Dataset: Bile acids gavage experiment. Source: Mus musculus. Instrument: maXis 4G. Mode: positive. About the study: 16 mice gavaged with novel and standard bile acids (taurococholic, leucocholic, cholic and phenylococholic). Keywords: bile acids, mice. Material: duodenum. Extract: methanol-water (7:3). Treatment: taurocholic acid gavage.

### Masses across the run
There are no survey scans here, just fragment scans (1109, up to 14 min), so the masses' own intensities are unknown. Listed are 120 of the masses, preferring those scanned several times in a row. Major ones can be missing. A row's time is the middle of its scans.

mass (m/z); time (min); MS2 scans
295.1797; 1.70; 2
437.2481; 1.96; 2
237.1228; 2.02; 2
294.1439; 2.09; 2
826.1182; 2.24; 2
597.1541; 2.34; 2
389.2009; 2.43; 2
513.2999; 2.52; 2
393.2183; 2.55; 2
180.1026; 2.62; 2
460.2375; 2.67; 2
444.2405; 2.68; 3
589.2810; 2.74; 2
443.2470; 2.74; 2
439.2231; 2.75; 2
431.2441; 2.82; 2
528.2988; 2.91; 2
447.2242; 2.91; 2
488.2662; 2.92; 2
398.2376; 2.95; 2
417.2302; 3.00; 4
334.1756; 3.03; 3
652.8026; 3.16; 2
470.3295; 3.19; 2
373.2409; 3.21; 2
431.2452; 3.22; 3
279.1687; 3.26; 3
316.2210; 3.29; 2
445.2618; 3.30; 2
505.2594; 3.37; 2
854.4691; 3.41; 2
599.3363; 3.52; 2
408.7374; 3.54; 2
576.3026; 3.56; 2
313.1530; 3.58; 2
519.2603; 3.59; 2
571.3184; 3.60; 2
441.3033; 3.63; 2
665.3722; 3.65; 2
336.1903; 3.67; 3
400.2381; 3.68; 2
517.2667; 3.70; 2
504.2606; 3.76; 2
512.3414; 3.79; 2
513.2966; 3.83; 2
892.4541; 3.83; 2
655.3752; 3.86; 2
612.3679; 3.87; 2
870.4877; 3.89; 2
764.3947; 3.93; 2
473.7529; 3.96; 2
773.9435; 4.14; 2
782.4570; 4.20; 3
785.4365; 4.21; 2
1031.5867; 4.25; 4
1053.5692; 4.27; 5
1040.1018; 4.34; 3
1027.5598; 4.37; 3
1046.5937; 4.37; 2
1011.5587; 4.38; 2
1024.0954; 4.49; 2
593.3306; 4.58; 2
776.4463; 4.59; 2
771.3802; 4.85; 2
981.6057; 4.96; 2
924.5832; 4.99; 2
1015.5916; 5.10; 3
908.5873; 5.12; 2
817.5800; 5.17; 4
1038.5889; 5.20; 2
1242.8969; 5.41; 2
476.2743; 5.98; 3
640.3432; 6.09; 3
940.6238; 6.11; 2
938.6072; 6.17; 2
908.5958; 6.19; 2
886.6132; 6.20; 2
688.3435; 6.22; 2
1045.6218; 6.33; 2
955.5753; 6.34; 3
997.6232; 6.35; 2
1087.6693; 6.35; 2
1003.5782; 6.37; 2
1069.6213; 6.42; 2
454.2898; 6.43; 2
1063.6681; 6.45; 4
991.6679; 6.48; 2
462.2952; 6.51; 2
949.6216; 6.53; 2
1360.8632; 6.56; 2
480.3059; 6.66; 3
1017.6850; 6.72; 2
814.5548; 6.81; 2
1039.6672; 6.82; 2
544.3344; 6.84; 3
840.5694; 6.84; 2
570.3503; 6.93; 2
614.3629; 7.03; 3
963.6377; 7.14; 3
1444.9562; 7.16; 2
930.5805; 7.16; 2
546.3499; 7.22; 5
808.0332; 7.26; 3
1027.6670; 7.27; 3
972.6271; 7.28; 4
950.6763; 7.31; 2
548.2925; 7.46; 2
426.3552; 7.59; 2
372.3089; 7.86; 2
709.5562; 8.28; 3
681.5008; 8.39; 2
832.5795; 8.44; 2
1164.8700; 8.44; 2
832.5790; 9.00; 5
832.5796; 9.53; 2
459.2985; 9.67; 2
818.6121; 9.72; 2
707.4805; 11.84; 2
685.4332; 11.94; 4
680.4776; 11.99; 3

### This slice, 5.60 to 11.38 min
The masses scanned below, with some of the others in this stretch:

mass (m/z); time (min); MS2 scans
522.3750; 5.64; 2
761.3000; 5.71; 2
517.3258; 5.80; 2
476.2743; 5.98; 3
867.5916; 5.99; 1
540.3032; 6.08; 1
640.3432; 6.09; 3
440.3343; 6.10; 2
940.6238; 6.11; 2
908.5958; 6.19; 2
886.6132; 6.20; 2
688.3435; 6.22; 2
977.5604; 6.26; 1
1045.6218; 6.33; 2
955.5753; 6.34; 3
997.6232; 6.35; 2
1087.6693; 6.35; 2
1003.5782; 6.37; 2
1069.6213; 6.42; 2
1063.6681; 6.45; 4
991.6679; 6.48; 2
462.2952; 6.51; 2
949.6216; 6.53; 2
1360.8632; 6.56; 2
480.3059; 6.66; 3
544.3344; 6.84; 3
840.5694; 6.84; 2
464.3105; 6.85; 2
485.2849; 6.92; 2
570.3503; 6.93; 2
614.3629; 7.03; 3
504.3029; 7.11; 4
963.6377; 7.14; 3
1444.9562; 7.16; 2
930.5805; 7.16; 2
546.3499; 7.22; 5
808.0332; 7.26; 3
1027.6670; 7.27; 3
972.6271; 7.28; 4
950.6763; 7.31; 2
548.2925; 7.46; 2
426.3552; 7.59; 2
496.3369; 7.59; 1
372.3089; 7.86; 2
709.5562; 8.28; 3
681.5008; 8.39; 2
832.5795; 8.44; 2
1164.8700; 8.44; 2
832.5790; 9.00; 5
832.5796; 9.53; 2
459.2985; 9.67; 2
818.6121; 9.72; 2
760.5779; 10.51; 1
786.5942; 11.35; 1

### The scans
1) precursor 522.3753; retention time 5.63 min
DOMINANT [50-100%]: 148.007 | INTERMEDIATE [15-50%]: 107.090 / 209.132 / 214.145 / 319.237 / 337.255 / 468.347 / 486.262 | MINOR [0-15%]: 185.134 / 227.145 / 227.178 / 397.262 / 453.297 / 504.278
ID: Ion formula C30H52NO6+; adduct and structure open. This scan alone may not settle the call. Some main peaks are unassigned, so the spectrum may be mixed.

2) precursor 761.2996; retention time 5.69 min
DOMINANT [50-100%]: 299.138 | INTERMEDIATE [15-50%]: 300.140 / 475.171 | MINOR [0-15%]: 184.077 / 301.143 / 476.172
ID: [M+H]+ of C39H44N4O12; a weak lead is Bilirubin glucuronide, C=CC1=C(C)C(=Cc2[nH]c(Cc3[nH]c(C=C4NC(=O)C(C)=C4C=C)c(C)c3CCC(=O)O)c(CCC(=O)OC3OC(C(=O)O)C(O)C(O)C3O)c2C)NC1=O or something close to it. Class: Tetrapyrroles and derivatives.
Ranked candidates for C39H44N4O12 [M+H]+:
  Bilirubin glucuronide, C=CC1=C(C)C(=Cc2[nH]c(Cc3[nH]c(C=C4NC(=O)C(C)=C4C=C)c(C)c3CCC(=O)O)c(CCC(=O)OC3OC(C(=O)O)C(O)C(O)C3O)c2C)NC1=O (23%)
  mono(glucosyluronic acid)bilirubin, C=CC1=C(C)C(=Cc2[nH]c(Cc3[nH]c(C=C4NC(=O)C(C)=C4C=C)c(C)c3CCC(=O)OC3OC(C(=O)O)C(O)C(O)C3O)c(CCC(=O)O)c2C)NC1=O (21%)
  C=CC1=C(C)C(=Cc2[nH]c(Cc3[nH]c(C=C4NC(=O)C(C)=C4C=C)c(C)c3CCC(=O)O)c(CCC(=O)OC3C(O)C(O)OC(C(=O)O)C3O)c2C)NC1=O (3%)
  C=CC1=C(C)C(=Cc2[nH]c(Cc3[nH]c(C=C4NC(=O)C(C)=C4C=C)c(C)c3CCC(=O)O)c(CCC(=O)OC3C(O)OC(C(=O)O)C(O)C3O)c2C)NC1=O (3%)
  not listed (50%)
Assigned peaks:
  m/z 299.138 C17H19N2O3+
  m/z 475.171 C23H27N2O9+

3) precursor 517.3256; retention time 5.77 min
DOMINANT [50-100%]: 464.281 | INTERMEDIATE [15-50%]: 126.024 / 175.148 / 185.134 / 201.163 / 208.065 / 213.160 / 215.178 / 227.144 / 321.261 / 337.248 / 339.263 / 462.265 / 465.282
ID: [M+NH4]+ of C26H45NO6S; probably Taurodeoxycholic acid, CC(CCC(=O)NCCS(=O)(=O)O)C1CCC2C3CCC4CC(O)CCC4(C)C3CC(O)C12C or a near isomer.
Ranked candidates for C26H45NO6S [M+NH4]+:
  Taurodeoxycholic acid, CC(CCC(=O)NCCS(=O)(=O)O)C1CCC2C3CCC4CC(O)CCC4(C)C3CC(O)C12C (27%)
  CC(CCC(=O)NCCS(=O)(=O)O)C1CCC2C3C(O)CC4CCCCC4(C)C3CC(O)C12C (5%)
  CC(CCC(=O)NCCS(=O)(=O)O)C1CCC2C1C(C)CC1C2C(O)CC2CC(O)CCC21C (4%)
  not listed (64%)
Assigned peaks:
  m/z 126.024 C5H6N2S+•
  m/z 175.148 C13H19+
  m/z 208.065 C7H14NO4S+
  m/z 213.160 C11H21N2O2+
  m/z 227.144 C16H19O+
  m/z 321.261 C21H37S+
  m/z 337.248 C19H33N2O3+
  m/z 464.281 C26H42NO4S+ (loss of 2 H2O + NH3)

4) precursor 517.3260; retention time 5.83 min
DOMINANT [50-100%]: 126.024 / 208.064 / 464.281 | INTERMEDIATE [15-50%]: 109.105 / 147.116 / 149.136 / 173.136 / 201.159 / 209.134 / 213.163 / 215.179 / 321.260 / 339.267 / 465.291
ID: Best ion formula, uncertain: C26H49N2O6S+. Class: Steroids and steroid derivatives.
Ranked candidates for C26H45NO6S [M+NH4]+:
  Taurodeoxycholic acid, CC(CCC(=O)NCCS(=O)(=O)O)C1CCC2C3CCC4CC(O)CCC4(C)C3CC(O)C12C (27%)
  CC(CCC(=O)NCCS(=O)(=O)O)C1CCC2C1C(C)CC1C2C(O)CC2CC(O)CCC21C (8%)
  CC(CCC(=O)NCCS(=O)(=O)O)C1CCC2C3C(O)CC4C(O)CCCC4(C)C3CCC12C (4%)
  not listed (61%)
Assigned peaks:
  m/z 126.024 C5H6N2S+•
  m/z 173.136 C10H21S+
  m/z 201.159 C10H21N2O2+
  m/z 208.064 C7H14NO4S+
  m/z 213.163 C16H21+
  m/z 215.179 C16H23+
  m/z 321.260 C21H37S+
  m/z 339.267 C24H35O+
  m/z 464.281 C26H42NO4S+ (loss of 2 H2O + NH3)
  m/z 465.291 C26H43NO4S+•

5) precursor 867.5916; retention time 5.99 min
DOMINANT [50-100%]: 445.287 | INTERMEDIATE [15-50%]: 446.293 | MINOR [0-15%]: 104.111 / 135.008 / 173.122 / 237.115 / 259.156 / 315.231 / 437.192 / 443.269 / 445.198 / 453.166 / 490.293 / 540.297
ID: Ion formula C50H84NaO10+; adduct and structure open.

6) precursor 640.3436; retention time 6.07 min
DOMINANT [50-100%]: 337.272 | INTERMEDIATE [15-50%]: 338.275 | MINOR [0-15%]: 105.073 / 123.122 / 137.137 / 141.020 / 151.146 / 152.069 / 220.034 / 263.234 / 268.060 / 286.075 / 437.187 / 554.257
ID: Ion formula C29H55NO12P+; adduct and structure open. This scan alone may not settle the call.

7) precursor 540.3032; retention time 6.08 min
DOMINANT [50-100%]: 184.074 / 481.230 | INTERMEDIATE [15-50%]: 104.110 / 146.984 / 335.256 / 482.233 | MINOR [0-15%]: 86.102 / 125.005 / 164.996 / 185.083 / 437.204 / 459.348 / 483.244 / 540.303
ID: Ion formula C26H48NNaO7P+; adduct and structure open. Class: Glycerophospholipids.
Assigned peaks:
  m/z 146.984 C4H4O4P+
  m/z 335.256 C19H36NaO3+
  m/z 481.230 C23H39NaO7P+ (loss of C3H9N)
  m/z 540.303 C26H48NNaO7P+ (precursor)

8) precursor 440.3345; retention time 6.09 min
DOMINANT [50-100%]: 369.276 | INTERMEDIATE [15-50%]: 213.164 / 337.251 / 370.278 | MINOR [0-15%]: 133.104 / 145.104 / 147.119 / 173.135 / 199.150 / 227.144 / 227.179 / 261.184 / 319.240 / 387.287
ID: Ion formula C25H46NO5+; adduct and structure open. This scan alone may not settle the call.

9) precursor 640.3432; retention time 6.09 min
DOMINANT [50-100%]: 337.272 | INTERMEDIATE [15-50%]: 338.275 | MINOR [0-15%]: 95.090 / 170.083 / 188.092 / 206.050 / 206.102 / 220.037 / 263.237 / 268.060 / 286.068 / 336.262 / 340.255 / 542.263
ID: Likely formula C29H54NO12P ([M+H]+, ion C29H55NO12P+).

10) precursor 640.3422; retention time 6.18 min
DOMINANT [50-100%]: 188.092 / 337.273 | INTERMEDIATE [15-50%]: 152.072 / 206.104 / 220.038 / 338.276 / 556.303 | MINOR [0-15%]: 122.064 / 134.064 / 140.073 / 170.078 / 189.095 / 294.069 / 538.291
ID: Likely formula C29H54NO12P ([M+H]+, ion C29H55NO12P+). Class: Glycerophospholipids.
Ranked candidates for C29H54NO12P [M+H]+:
  CCCCCC=CCC=CCCCCCCCC(=O)OCC(O)COP(=O)(O)OCCNCC1(O)OCC(O)C(O)C1O (44%)
  CCCCCC=CCC=CCCCCCCCC(=O)OC(CO)COP(=O)(O)OCCNCC1(O)OCC(O)C(O)C1O (27%)
  Hexosyl LPE 18:2, CCCCCC=CCC=CCCCCCCCC(=O)OC(CO)COP(=O)(O)OCCNC1OC(CO)C(O)C(O)C1O (6%)
  not listed (23%)
Assigned peaks:
  m/z 188.092 C8H14NO4+
  m/z 220.038 C7H11NO5P+
  m/z 337.273 C21H37O3+
  m/z 538.291 C28H45NO7P+
  m/z 556.303 C28H47NO8P+

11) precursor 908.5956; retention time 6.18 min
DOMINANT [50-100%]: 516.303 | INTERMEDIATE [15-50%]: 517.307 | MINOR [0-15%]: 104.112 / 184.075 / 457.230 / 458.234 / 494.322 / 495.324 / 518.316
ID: Best ion formula, uncertain: C50H87NO11P+. This scan alone may not settle the call.
Assigned peaks:
  m/z 494.322 C24H49NO7P+
  m/z 516.303 C30H45O5P+•

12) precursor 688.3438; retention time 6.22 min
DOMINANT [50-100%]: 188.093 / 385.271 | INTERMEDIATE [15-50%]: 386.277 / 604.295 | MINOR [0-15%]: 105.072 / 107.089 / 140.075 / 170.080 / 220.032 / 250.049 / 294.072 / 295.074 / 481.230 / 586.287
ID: [M+H]+ of C33H54NO12P; a weak lead is CCC=CCC=CCC=CCC=CCC=CCC=CCCC(=O)OC(CO)COP(=O)(O)OCCNCC1(O)OCC(O)C(O)C1O or something close to it. This scan alone may not settle the call.
Ranked candidates for C33H54NO12P [M+H]+:
  CCC=CCC=CCC=CCC=CCC=CCC=CCCC(=O)OC(CO)COP(=O)(O)OCCNCC1(O)OCC(O)C(O)C1O (27%)
  CCC=CCC=CCC=CCC=CCC=CCC=CCCC(=O)OCC(O)COP(=O)(O)OCCNCC1(O)OCC(O)C(O)C1O (24%)
  not listed (49%)
Assigned peaks:
  m/z 170.080 C8H12NO3+
  m/z 250.049 C8H13NO6P+
  m/z 294.072 C10H17NO7P+
  m/z 385.271 C18H42O6P+

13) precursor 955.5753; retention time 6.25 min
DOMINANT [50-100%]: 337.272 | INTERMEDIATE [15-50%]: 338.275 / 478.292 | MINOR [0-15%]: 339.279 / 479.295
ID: Best ion formula, uncertain: C46H89N2O14P2+.

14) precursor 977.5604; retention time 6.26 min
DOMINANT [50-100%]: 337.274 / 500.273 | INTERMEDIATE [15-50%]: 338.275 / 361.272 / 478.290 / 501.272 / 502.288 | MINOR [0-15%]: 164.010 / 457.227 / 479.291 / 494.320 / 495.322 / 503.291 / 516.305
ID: A weak lead: LPE 18:2, C23H44NO7P, [2M+Na]+. Another ion of the same compound would help confirm this.
Assigned peaks:
  m/z 478.290 C21H46NNaO7P+

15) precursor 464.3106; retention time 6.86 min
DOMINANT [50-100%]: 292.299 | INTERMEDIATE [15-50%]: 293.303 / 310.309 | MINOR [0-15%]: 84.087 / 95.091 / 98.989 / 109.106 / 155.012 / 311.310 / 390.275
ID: [M+H]+ of LPE O-18:2, C23H46NO6P; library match, given at the level the spectrum supports. Double-bond position and branching are not determined. Belongs to ether lysophosphatidylethanolamine.
Assigned peaks:
  m/z 292.299 C20H38N+
  m/z 310.309 C20H40NO+

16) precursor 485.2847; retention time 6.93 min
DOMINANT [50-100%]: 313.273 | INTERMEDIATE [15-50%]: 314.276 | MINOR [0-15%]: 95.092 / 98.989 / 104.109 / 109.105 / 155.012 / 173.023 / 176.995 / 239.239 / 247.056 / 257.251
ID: LPG 16:0, C22H45O9P, [M+H]+ (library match). Compound class: lysophosphatidylglycerol.
Assigned peaks:
  m/z 313.273 C19H37O3+

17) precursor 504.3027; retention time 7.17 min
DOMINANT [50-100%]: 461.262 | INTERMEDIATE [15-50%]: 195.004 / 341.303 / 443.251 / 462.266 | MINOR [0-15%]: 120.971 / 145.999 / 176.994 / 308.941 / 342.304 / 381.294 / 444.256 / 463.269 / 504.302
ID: Lipid LPE 18:0 (C23H48NO7P, [M+Na]+), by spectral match. The spectrum gives chain length, not branching or attachment site. (lysophosphatidylethanolamine).
Assigned peaks:
  m/z 195.004 C3H9NaO6P+
  m/z 443.251 C21H41NaO6P+ (loss of C2H7NO)
  m/z 461.262 C21H43NaO7P+ (loss of C2H5N)
  m/z 504.302 C23H48NNaO7P+ (precursor)

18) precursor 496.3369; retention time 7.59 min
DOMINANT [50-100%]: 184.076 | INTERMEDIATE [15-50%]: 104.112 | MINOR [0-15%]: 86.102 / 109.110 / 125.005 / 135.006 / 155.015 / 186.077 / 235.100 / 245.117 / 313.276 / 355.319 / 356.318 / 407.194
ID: Ion formula C24H51NO7P+; adduct and structure open. Class: Glycerophospholipids.
Assigned peaks:
  m/z 184.076 C12H10NO+
  m/z 186.077 C8H12NO4+
  m/z 245.117 C15H17O3+
  m/z 356.318 C21H42NO3+

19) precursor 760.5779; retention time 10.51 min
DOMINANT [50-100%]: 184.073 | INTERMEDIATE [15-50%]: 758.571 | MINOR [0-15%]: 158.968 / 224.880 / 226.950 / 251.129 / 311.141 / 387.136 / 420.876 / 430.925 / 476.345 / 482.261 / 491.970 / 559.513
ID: Likely formula C42H82NO8P ([M+H]+, ion C42H83NO8P+). Class: Glycerophospholipids.
Assigned peaks:
  m/z 184.073 C5H15NO4P+
  m/z 251.129 C14H19O4+
  m/z 311.141 C16H24O4P+

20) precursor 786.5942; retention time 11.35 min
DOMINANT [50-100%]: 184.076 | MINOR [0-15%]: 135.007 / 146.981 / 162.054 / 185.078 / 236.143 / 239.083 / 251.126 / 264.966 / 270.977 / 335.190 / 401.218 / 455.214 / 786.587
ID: Ion formula C44H85NO8P+; adduct and structure open. Class: Glycerophospholipids.
Assigned peaks:
  m/z 184.076 C12H10NO+
  m/z 236.143 C17H18N+
  m/z 239.083 C12H16O3P+

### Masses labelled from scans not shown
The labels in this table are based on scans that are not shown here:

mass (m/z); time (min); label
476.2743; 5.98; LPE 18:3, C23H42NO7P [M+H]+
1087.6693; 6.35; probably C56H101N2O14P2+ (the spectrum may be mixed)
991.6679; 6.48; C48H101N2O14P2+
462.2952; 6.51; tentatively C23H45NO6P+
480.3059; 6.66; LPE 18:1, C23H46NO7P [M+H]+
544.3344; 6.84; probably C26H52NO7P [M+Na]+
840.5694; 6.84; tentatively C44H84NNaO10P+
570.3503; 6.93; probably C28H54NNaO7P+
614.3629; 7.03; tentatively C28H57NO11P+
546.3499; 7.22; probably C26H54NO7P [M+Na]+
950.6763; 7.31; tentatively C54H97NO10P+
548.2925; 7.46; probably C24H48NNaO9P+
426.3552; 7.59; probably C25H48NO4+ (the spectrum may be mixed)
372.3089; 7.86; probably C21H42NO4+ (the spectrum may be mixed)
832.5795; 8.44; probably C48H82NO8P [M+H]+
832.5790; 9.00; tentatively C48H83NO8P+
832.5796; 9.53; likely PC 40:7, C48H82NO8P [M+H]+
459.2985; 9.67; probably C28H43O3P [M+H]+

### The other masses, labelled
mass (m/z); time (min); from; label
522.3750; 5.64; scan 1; probably C30H52NO6+ (the spectrum may be mixed)
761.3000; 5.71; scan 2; tentatively Bilirubin glucuronide or an isomer, C39H44N4O12 [M+H]+
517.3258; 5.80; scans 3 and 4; likely Taurodeoxycholic acid or an isomer, C26H45NO6S [M+NH4]+
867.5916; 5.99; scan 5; C50H84NaO10+
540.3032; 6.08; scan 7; C26H48NNaO7P+
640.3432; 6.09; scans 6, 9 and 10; probably C29H54NO12P [M+H]+
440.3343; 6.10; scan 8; probably C25H46NO5+
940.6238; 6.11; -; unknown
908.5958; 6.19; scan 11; tentatively C50H87NO11P+
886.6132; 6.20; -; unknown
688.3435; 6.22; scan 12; tentatively CCC=CCC=CCC=CCC=CCC=CCC=CCCC(=O)OC(CO)COP(=O)(O)OCCNCC1(O)OCC(O)C(O)C1O or an isomer, C33H54NO12P [M+H]+
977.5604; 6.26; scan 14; tentatively LPE 18:2, C23H44NO7P [2M+Na]+
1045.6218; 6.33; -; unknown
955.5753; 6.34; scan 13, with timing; probably [2M+H]+ of the molecule that gives 977.5604 (tentatively LPE 18:2)
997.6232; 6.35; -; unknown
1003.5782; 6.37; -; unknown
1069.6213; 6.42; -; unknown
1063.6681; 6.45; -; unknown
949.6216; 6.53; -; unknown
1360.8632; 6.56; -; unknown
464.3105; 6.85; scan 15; putatively LPE O-18:2, C23H46NO6P [M+H]+
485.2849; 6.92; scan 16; putatively LPG 16:0, C22H45O9P [M+H]+
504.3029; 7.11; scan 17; putatively LPE 18:0, C23H48NO7P [M+Na]+
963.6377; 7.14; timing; probably [2M+H]+ of the molecule that gives 504.3029 (putatively LPE 18:0)
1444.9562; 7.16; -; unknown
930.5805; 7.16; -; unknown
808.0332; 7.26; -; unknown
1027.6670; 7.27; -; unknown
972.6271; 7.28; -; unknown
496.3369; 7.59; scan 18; C24H51NO7P+
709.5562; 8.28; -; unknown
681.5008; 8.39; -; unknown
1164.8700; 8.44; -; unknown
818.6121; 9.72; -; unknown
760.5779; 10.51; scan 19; probably C42H82NO8P [M+H]+
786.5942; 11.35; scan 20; C44H85NO8P+

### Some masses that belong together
- At 6.26 min, 2 masses probably come from one molecule, tentatively LPE 18:2 (C23H44NO7P): 977.5604 [2M+Na]+ and 955.5753 [2M+H]+.
- At 7.11 min, 2 masses probably come from one molecule, putatively LPE 18:0 (C23H48NO7P): 504.3029 [M+Na]+ and 963.6377 [2M+H]+.